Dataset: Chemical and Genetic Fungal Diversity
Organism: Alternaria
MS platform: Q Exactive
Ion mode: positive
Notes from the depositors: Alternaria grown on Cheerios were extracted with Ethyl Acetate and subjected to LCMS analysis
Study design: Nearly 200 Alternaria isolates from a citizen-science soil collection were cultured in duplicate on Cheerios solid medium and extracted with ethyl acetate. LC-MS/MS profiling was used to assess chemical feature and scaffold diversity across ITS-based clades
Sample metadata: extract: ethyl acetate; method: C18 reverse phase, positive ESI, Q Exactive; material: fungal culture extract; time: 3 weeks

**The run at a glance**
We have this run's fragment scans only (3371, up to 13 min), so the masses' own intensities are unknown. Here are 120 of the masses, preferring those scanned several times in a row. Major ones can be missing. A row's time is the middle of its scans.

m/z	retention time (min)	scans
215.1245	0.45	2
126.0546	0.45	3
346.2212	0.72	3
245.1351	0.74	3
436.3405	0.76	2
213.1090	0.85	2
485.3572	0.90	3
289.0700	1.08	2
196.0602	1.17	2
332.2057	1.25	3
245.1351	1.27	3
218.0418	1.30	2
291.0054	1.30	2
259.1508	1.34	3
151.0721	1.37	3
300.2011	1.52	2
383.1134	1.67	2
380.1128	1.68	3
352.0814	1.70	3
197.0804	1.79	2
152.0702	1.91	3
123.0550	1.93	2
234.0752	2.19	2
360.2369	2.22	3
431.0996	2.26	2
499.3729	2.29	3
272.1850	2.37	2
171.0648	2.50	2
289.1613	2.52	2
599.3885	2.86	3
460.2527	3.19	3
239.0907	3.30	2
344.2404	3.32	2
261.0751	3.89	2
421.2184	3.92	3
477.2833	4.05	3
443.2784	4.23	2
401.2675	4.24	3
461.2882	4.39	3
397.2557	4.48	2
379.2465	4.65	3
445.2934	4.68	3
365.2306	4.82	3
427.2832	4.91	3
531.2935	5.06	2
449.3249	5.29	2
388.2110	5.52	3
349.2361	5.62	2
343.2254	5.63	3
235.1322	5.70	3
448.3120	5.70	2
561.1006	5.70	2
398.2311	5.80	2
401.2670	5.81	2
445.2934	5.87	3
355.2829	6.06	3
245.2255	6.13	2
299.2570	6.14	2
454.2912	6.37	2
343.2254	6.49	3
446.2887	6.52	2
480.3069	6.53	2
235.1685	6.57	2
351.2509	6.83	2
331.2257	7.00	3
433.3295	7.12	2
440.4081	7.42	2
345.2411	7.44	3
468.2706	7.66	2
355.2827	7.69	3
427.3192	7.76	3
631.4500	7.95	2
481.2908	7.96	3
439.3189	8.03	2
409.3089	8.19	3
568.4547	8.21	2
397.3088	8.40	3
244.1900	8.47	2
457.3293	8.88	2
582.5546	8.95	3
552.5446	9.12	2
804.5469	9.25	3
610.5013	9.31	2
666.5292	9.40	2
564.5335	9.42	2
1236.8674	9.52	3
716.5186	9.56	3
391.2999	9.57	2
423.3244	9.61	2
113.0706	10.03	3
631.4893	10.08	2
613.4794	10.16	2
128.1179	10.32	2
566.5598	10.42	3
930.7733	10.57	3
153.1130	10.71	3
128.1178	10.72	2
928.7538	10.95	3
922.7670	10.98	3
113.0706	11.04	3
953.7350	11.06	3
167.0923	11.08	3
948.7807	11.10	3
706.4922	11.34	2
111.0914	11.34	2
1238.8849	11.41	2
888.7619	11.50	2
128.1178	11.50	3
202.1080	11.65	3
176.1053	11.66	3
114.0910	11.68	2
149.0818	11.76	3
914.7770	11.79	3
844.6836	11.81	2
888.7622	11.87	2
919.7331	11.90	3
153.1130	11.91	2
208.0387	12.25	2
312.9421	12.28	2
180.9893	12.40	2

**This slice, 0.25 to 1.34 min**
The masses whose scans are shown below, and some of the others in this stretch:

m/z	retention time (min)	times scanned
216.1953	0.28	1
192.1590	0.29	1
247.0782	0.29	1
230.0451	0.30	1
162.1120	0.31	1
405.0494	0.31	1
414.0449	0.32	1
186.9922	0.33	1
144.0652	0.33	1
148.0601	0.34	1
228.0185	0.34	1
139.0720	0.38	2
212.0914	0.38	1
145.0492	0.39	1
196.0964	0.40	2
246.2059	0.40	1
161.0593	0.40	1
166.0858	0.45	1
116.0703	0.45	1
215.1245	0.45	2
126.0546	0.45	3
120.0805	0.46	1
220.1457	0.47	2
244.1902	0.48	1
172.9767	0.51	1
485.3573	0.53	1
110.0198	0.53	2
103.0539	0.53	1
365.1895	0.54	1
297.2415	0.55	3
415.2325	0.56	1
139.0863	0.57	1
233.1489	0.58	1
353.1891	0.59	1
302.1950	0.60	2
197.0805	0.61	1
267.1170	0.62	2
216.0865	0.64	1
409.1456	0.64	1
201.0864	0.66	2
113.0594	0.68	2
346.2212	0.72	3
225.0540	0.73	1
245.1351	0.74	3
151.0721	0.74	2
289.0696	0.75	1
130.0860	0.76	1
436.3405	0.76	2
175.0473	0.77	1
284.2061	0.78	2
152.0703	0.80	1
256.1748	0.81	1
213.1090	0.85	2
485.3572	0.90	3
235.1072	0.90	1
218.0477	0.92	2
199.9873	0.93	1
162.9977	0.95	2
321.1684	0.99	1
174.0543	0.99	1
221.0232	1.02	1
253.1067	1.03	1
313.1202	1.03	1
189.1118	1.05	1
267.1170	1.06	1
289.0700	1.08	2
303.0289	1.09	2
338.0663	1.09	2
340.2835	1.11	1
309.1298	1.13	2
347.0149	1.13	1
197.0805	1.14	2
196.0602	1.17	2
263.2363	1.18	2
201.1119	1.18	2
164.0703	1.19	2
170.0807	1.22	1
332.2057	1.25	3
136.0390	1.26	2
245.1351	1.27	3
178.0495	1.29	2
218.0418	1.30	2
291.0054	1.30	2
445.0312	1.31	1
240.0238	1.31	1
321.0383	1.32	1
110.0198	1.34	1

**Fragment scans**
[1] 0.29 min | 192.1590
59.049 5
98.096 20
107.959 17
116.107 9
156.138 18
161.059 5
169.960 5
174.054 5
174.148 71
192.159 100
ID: Likely formula C9H21NO3 ([M+H]+, ion C9H22NO3+). (p = 0.99).
Ranked candidates for C9H21NO3 [M+H]+: Triisopropanolamine, CC(O)CN(CC(C)O)CC(C)O, p=0.42 | 1-[2-hydroxypropan-2-yl(1-hydroxypropyl)amino]propan-1-ol, CCC(O)N(C(O)CC)C(C)(C)O, p=0.05 | not listed, p=0.53
Assigned peaks: 192.159 C9H22NO3+ (precursor) | 174.148 C9H20NO2+ (H2O lost) | 156.138 C9H18NO+ (2 H2O lost) | 116.107 C6H14NO+ (C3H8O2 lost) | 98.096 C6H12N+ | 59.049 C3H7O+ (C6H15NO2 lost)

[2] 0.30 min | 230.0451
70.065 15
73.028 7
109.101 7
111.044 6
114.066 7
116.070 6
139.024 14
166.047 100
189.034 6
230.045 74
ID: Likely formula C7H13NO4S ([M+Na]+, ion C7H13NNaO4S+). (p = 0.95). Likely class: Carboxylic acids and derivatives.
Ranked candidates for C7H13NO4S [M+Na]+: N-Acetylmethionine sulfoxide, CC(=O)NC(CCS(C)=O)C(=O)O, p=0.29 | not listed, p=0.71
Assigned peaks: 230.045 C7H13NNaO4S+ (precursor) | 166.047 C6H9NNaO3+ (CH4OS lost) | 116.070 C5H10NO2+ (C2H3NaO2S lost) | 111.044 C6H7O2+ | 73.028 C3H5O2+ (C4H8NNaO2S lost) | 70.065 C4H8N+ (C3H5NaO4S lost)

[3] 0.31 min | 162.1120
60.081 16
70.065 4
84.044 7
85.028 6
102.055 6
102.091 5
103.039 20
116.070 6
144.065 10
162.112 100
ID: Ion formula C7H16NO3+; adduct and structure open. (p = 1.00).
Assigned peaks: 162.112 C7H16NO3+ (precursor) | 116.070 C5H10NO2+ (C2H6O lost) | 103.039 C4H7O3+ (C3H9N lost) | 102.091 C5H12NO+ (C2H4O2 lost) | 102.055 C4H8NO2+ (C3H8O lost) | 85.028 C4H5O2+ | 84.044 C4H6NO+ | 70.065 C4H8N+ (C3H8O3 lost) | 60.081 C3H10N+ (C4H6O3 lost)

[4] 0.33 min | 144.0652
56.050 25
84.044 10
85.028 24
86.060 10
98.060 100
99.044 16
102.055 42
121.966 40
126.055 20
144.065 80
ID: Ion formula C6H10NO3+; adduct and structure open. May be an in-source fragment. (p = 0.99).
Assigned peaks: 144.065 C6H10NO3+ (precursor) | 126.055 C6H8NO2+ (H2O lost) | 102.055 C4H8NO2+ (C2H2O lost) | 99.044 C5H7O2+ (CH3NO lost) | 98.060 C5H8NO+ (CH2O2 lost) | 86.060 C4H8NO+ (C2H2O2 lost) | 85.028 C4H5O2+ (C2H5NO lost) | 84.044 C4H6NO+ (C2H4O2 lost) | 56.050 C3H6N+ (C3H4O3 lost)

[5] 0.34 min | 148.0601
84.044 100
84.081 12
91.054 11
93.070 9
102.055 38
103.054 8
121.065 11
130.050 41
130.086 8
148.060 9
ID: C5H9NO4, seen as [M+H]+; assigned to glutamic acid, NC(CCC(=O)O)C(=O)O. (p = 0.93). Likely class: Carboxylic acids and derivatives.
Ranked candidates for C5H9NO4 [M+H]+: glutamic acid, NC(CCC(=O)O)C(=O)O, p=0.93 | not listed, p=0.07
Assigned peaks: 148.060 C5H10NO4+ (precursor) | 130.050 C5H8NO3+ (H2O lost) | 102.055 C4H8NO2+ (CH2O2 lost) | 84.044 C4H6NO+ (CH2O2 + H2O lost)

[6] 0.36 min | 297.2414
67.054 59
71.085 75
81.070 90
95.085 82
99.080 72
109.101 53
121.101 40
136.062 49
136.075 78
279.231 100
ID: Ion formula C18H33O3+; adduct and structure open. (p = 1.00).
Assigned peaks: 279.231 C18H31O2+ (H2O lost) | 109.101 C8H13+ (C10H20O3 lost) | 99.080 C6H11O+ (C12H22O2 lost) | 95.085 C7H11+ | 81.070 C6H9+ | 71.085 C5H11+ | 67.054 C5H7+

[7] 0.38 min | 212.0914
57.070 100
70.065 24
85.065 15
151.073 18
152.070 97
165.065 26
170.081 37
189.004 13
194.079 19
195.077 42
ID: Ion formula C10H14NO4+; adduct and structure open. (p = 0.99).
Assigned peaks: 170.081 C8H12NO3+ (C2H2O lost) | 152.070 C8H10NO2+ (C2H4O2 lost) | 85.065 C5H9O+ (C5H5NO3 lost) | 70.065 C4H8N+ (C6H6O4 lost) | 57.070 C4H9+ (C6H5NO4 lost)

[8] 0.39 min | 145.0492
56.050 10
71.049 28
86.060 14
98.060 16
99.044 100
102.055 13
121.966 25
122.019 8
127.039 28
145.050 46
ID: Ion formula C6H9O4+; adduct and structure open. (p = 1.00).
Assigned peaks: 145.050 C6H9O4+ (precursor) | 127.039 C6H7O3+ (H2O lost) | 99.044 C5H7O2+ (CH2O2 lost) | 71.049 C4H7O+ (C2H2O3 lost)

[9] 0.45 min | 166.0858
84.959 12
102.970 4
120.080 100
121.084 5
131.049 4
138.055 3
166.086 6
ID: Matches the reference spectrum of Phenylalanine. Formula C9H11NO2, ion [M+H]+, structure NC(Cc1ccccc1)C(=O)O. (Organic acids and derivatives > Carboxylic acids and derivatives).
Assigned peaks: 166.086 C9H12NO2+ (precursor) | 131.049 C9H7O+ (H2O + NH3 lost) | 120.080 C8H10N+ (CH2O2 lost)

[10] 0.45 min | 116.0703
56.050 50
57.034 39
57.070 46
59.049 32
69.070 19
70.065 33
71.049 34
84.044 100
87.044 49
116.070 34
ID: Ion formula C5H10NO2+; adduct and structure open. (p = 1.00).
Assigned peaks: 116.070 C5H10NO2+ (precursor) | 87.044 C4H7O2+ (CH3N lost) | 84.044 C4H6NO+ (CH4O lost) | 71.049 C4H7O+ (CH3NO lost) | 70.065 C4H8N+ (CH2O2 lost) | 59.049 C3H7O+ (C2H3NO lost) | 57.070 C4H9+ (CHNO2 lost) | 57.034 C3H5O+ (C2H5NO lost) | 56.050 C3H6N+ (C2H4O2 lost)

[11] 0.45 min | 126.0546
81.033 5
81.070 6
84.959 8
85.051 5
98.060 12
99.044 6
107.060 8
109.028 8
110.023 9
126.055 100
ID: Ion formula C6H8NO2+; adduct and structure open. (p = 1.00).
Assigned peaks: 126.055 C6H8NO2+ (precursor) | 110.023 C5H4NO2+ (CH4 lost) | 109.028 C6H5O2+ (NH3 lost) | 99.044 C5H7O2+ (HCN lost) | 98.060 C5H8NO+ (CO lost) | 81.033 C5H5O+ (CH3NO lost)

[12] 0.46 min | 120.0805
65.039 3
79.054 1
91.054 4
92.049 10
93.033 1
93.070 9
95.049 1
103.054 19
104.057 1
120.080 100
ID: Ion formula C8H10N+; adduct and structure open. May be an in-source fragment. (p = 1.00).
Assigned peaks: 120.080 C8H10N+ (precursor) | 103.054 C8H7+ (NH3 lost) | 93.070 C7H9+ (HCN lost) | 92.049 C6H6N+ (C2H4 lost) | 91.054 C7H7+ (CH3N lost) | 79.054 C6H7+ (C2H3N lost) | 65.039 C5H5+ (C3H5N lost)

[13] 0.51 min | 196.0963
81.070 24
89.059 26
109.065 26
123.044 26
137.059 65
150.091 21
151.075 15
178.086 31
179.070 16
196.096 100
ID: Ion formula C10H14NO3+; adduct and structure open. (p = 0.99).
Assigned peaks: 196.096 C10H14NO3+ (precursor) | 179.070 C10H11O3+ (NH3 lost) | 178.086 C10H12NO2+ (H2O lost) | 151.075 C9H11O2+ (CH3NO lost) | 150.091 C9H12NO+ (CH2O2 lost) | 137.059 C8H9O2+ (C2H5NO lost) | 123.044 C7H7O2+ (C3H7NO lost) | 109.065 C7H9O+ (C3H5NO2 lost) | 89.059 C4H9O2+ (C6H5NO lost) | 81.070 C6H9+ (C4H5NO3 lost)

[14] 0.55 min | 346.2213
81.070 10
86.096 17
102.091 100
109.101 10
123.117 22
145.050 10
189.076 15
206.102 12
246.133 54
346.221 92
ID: Likely formula C17H31NO6 ([M+H]+, ion C17H32NO6+). (p = 0.97).
Ranked candidates for C17H31NO6 [M+H]+: CC1(C)CC(O)CC(C)(C)N1CCOC(=O)CCC(=O)OCCO (in silico), p=0.16 | COC(=O)CC(OCCN1C(C)(C)CC(O)CC1(C)C)C(=O)OC, p=0.03 | not listed, p=0.81
Assigned peaks: 346.221 C17H32NO6+ (precursor) | 246.133 C11H20NO5+ (C6H12O lost) | 206.102 C8H16NO5+ (C9H16O lost) | 189.076 C8H13O5+ (C9H19NO lost) | 145.050 C6H9O4+ | 123.117 C9H15+ | 109.101 C8H13+ | 102.091 C5H12NO+ | 86.096 C5H12N+ | 81.070 C6H9+

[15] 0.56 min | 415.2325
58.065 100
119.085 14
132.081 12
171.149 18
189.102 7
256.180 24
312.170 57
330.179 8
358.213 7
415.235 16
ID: [M+H]+ of C22H30N4O4. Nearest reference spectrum Tentoxin, CC(C)CC1NC(=O)C(C)N(C)C(=O)CNC(=O)C(=Cc2ccccc2)N(C)C1=O; the fit is partial, so an isomer is as likely. Compound class: Carboxylic acids and derivatives.
Assigned peaks: 415.235 C22H31N4O4+ (precursor) | 330.179 C18H24N3O3+ (C4H7NO lost) | 312.170 C18H22N3O2+ (C4H9NO2 lost) | 256.180 C16H22N3+ (C6H9NO4 lost) | 189.102 C11H13N2O+ | 171.149 C9H19N2O+ | 132.081 C9H10N+ | 58.065 C3H8N+

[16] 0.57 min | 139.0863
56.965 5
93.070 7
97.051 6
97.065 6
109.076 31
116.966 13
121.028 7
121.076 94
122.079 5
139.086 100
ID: Ion formula C7H11N2O+; adduct and structure open. (p = 1.00).
Assigned peaks: 139.086 C7H11N2O+ (precursor) | 121.076 C7H9N2+ (H2O lost) | 109.076 C6H9N2+ (CH2O lost) | 97.065 C6H9O+ (CH2N2 lost)

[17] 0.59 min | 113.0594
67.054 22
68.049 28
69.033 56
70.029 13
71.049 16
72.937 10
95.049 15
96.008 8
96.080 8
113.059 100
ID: Ion formula C6H9O2+; adduct and structure open. (p = 1.00).
Ranked candidates for C6H10O3 [M+H-H2O]+: (Hydroxyethyl)methacrylate, C=C(C)C(=O)OCCO, p=0.14 | not listed, p=0.86
Assigned peaks: 113.059 C6H9O2+ (precursor) | 95.049 C6H7O+ (H2O lost) | 71.049 C4H7O+ (C2H2O lost) | 69.033 C4H5O+ (C2H4O lost) | 67.054 C5H7+ (CH2O2 lost)

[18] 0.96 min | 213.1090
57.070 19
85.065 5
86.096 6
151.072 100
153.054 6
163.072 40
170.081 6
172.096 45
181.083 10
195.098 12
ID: Ion formula probably C9H18NaO4+. This ion alone may not settle the call. (p = 0.75).
Assigned peaks: 195.098 C9H16NaO3+ (H2O lost) | 181.083 C8H14NaO3+ (CH4O lost) | 151.072 C7H12NaO2+ (C2H6O2 lost) | 85.065 C5H9O+ (C4H9NaO3 lost) | 57.070 C4H9+ (C5H9NaO4 lost)

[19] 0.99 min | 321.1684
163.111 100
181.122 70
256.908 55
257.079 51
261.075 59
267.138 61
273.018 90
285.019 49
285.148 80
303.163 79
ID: Mass differences fit 2 H2O to 285.148, 3 H2O to 267.138. Small ions: 163.111 C11H15O+.

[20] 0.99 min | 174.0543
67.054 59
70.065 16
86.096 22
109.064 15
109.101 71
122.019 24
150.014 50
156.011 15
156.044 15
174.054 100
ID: Ion formula C10H8NO2+; adduct and structure open. A better scan would help confirm this. Some main peaks are unassigned, so the spectrum may be mixed.

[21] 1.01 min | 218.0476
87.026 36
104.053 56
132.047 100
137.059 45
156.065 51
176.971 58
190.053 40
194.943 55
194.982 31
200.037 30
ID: Ion formula probably C8H12NO4S+. (p = 0.78).
Assigned peaks: 200.037 C8H10NO3S+ (H2O lost) | 190.053 C7H12NO3S+ (CO lost) | 156.065 C7H10NO3+ (CH2OS lost) | 137.059 C8H9O2+ (H3NO2S lost) | 132.047 C5H10NOS+ (C3H2O3 lost) | 104.053 C4H10NS+ (C4H2O4 lost) | 87.026 C4H7S+ (C4H5NO4 lost)

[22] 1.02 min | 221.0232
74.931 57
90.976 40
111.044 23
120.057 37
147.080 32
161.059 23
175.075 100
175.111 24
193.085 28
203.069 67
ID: Likely calcium adduct ion: CaC5H12N3O2Cl+. (p = 0.56)

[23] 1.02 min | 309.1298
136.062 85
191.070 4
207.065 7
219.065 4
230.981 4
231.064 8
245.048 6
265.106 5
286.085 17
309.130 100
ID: Ion formula probably C14H22NaO6+. This ion alone may not settle the call.

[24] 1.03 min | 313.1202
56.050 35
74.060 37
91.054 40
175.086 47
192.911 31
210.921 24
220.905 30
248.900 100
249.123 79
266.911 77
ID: Ion formula probably C14H21N2O4S+. The call may need more than this one scan. (p = 0.73).
Ranked candidates for C14H20N2O4S [M+H]+: Methionyl-tyrosine, CSCCC(N)C(=O)NC(Cc1ccc(O)cc1)C(=O)O, p=0.31 | Tyr-Met, CSCCC(NC(=O)C(N)Cc1ccc(O)cc1)C(=O)O, p=0.03 | not listed, p=0.66
Assigned peaks: 249.123 C13H17N2O3+ (CH4OS lost) | 175.086 C10H11N2O+ (C4H10O3S lost) | 91.054 C7H7+ | 74.060 C3H8NO+ | 56.050 C3H6N+

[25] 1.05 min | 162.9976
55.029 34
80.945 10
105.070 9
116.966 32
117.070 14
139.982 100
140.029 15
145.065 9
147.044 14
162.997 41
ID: Reads as inorganic or metal-containing ion. A better scan would help confirm this. (p = 0.78)

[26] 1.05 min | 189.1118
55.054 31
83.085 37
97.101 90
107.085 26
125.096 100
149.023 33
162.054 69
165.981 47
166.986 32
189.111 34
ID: Mass differences fit CH2O2 + H2O to 125.096. Small ions: 125.096 C8H13O+, 97.101 C7H13+, 83.085 C6H11+, 55.054 C4H7+.

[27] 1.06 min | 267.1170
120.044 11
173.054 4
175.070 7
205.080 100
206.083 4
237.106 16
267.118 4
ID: Likely formula C8H16N6O3 ([M+Na]+, ion C8H16N6NaO3+). (p = 0.78).
Ranked candidates for C8H16N6O3 [M+Na]+: COCN(COC)c1nc(N)nc(NCO)n1, p=0.47 | COCNc1nc(NCO)nc(NCOC)n1, p=0.10 | COCNc1nc(N)nc(N(CO)COC)n1, p=0.05 | not listed, p=0.38
Assigned peaks: 267.118 C8H16N6NaO3+ (precursor) | 237.106 C7H14N6NaO2+ (CH2O lost) | 205.080 C6H10N6NaO+ (C2H6O2 lost)

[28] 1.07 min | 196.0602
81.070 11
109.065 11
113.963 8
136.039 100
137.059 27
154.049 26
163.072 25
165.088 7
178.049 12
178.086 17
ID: Likely formula C9H9NO4 ([M+H]+, ion C9H10NO4+). (p = 0.99). Likely class: Benzene and substituted derivatives.
Ranked candidates for C9H9NO4 [M+H]+: 4-acetamidosalicylic acid, CC(=O)Nc1ccc(C(=O)O)c(O)c1, p=0.09 | N-Acetyl Mesalazine, CC(=O)Nc1ccc(O)c(C(=O)O)c1, p=0.07 | 3-Acetamido-4-hydroxybenzoic acid, CC(=O)Nc1cc(C(=O)O)ccc1O, p=0.03 | not listed, p=0.81
Assigned peaks: 178.049 C9H8NO3+ (H2O lost) | 154.049 C7H8NO3+ (C2H2O lost) | 137.059 C8H9O2+ (CHNO2 lost) | 136.039 C7H6NO2+ (C2H4O2 lost) | 109.065 C7H9O+ (C2HNO3 lost) | 81.070 C6H9+ (C3HNO4 lost)

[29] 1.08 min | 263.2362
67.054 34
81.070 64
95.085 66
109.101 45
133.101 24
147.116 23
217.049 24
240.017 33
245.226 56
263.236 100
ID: Mass differences fit H2O to 245.226. Small ions: 147.116 C11H15+, 133.101 C10H13+, 109.101 C8H13+, 95.085 C7H11+, 81.070 C6H9+, 67.054 C5H7+.

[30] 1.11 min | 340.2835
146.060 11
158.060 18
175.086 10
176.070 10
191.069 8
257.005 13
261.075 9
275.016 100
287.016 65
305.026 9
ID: Ion formula C20H38NO3+; adduct and structure open. A better scan would help confirm this. Some main peaks are unassigned, so the spectrum may be mixed.

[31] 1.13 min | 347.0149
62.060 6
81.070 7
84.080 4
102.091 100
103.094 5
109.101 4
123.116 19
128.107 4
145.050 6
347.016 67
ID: Small ions: 123.116 C9H15+, 102.091 C5H12NO+, 81.070 C6H9+, 62.060 C2H8NO+.

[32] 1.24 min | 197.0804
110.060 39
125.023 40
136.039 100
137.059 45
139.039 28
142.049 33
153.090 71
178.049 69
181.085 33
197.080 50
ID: Likely formula C10H12O4 ([M+H]+, ion C10H13O4+).

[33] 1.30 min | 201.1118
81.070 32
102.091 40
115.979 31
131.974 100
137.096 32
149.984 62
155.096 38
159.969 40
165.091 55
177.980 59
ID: Likely formula C10H16O4 ([M+H]+, ion C10H17O4+). Some main peaks are unassigned, so the spectrum may be mixed.

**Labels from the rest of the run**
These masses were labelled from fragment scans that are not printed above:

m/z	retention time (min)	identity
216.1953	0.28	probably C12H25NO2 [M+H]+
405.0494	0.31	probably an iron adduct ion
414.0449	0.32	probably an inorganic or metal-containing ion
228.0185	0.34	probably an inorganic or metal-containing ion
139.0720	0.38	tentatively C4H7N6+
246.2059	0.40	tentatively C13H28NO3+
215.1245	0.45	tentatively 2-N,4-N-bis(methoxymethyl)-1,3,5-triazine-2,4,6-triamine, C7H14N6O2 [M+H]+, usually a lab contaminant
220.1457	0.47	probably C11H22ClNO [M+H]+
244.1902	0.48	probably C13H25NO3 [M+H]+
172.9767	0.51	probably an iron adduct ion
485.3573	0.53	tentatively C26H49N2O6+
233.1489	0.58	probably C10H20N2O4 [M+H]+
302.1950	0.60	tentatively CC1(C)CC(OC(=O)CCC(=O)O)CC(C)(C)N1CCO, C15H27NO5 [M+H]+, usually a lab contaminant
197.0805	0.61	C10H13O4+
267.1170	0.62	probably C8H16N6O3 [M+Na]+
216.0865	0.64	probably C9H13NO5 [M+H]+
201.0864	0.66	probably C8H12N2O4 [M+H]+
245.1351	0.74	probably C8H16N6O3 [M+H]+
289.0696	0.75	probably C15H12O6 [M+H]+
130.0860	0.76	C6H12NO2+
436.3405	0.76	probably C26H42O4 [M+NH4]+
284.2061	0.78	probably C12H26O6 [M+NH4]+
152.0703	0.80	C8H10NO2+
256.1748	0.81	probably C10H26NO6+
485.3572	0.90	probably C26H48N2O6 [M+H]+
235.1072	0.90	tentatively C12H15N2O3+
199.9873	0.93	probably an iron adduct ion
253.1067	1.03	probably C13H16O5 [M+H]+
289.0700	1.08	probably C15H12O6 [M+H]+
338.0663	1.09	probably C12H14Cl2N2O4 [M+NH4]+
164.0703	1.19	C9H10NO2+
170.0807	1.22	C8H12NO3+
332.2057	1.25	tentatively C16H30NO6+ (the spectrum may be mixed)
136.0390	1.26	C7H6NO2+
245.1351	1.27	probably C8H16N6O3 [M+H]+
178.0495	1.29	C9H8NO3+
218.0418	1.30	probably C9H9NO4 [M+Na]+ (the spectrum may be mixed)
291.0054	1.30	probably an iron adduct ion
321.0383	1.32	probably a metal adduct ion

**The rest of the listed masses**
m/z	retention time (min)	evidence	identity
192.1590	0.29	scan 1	probably C9H21NO3 [M+H]+
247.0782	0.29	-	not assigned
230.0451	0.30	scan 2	probably C7H13NO4S [M+Na]+
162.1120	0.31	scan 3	C7H16NO3+
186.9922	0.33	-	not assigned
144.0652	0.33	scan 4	C6H10NO3+
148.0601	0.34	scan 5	glutamic acid, C5H9NO4 [M+H]+
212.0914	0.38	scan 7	C10H14NO4+
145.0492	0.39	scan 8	C6H9O4+
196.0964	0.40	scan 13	C10H14NO3+
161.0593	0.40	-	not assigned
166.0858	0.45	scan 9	putatively Phenylalanine, C9H11NO2 [M+H]+
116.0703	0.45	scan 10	C5H10NO2+
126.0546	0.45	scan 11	C6H8NO2+
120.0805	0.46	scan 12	C8H10N+
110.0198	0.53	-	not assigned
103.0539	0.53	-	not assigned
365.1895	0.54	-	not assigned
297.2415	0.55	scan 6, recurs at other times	C18H33O3+ (perhaps background, or a peak's tail)
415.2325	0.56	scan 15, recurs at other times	tentatively Tentoxin or an isomer, C22H30N4O4 [M+H]+ (perhaps background, or a peak's tail)
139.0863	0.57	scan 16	C7H11N2O+
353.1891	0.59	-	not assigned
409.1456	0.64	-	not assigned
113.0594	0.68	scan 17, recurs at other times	C6H9O2+ (perhaps background, or a peak's tail)
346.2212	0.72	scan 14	probably C17H31NO6 [M+H]+
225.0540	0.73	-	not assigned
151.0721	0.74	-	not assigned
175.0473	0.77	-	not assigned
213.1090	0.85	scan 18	tentatively C9H18NaO4+
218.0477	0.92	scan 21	tentatively C8H12NO4S+
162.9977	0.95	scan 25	probably an inorganic or metal-containing ion
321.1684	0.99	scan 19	not assigned
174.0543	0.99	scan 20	probably C10H8NO2+ (the spectrum may be mixed)
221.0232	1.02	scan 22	probably a calcium adduct ion
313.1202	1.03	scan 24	tentatively C14H21N2O4S+
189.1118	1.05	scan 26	not assigned
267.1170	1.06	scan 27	probably C8H16N6O3 [M+Na]+
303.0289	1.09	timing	probably [M+H-H2O]+ of the molecule that gives 338.0663 (C12H14Cl2N2O4)
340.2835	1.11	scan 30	probably C20H38NO3+ (the spectrum may be mixed)
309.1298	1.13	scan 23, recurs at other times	tentatively C14H22NaO6+ (perhaps background, or a peak's tail)
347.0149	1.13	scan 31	not assigned
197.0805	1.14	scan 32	probably C10H12O4 [M+H]+
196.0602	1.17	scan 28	probably C9H9NO4 [M+H]+
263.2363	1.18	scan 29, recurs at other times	not assigned (perhaps background, or a peak's tail)
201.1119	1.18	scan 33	probably C10H16O4 [M+H]+ (the spectrum may be mixed)
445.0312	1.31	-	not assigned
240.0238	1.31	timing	probably [M+2Na-H]+ of the molecule that gives 218.0418 (C9H9NO4)
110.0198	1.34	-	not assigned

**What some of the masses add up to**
- At 1.09 min, 2 masses probably come from one molecule, C12H14Cl2N2O4: 338.0663 [M+NH4]+ and 303.0289 [M+H-H2O]+.
- At 1.30 min, 2 masses probably come from one molecule, C9H9NO4: 218.0418 [M+Na]+ and 240.0238 [M+2Na-H]+.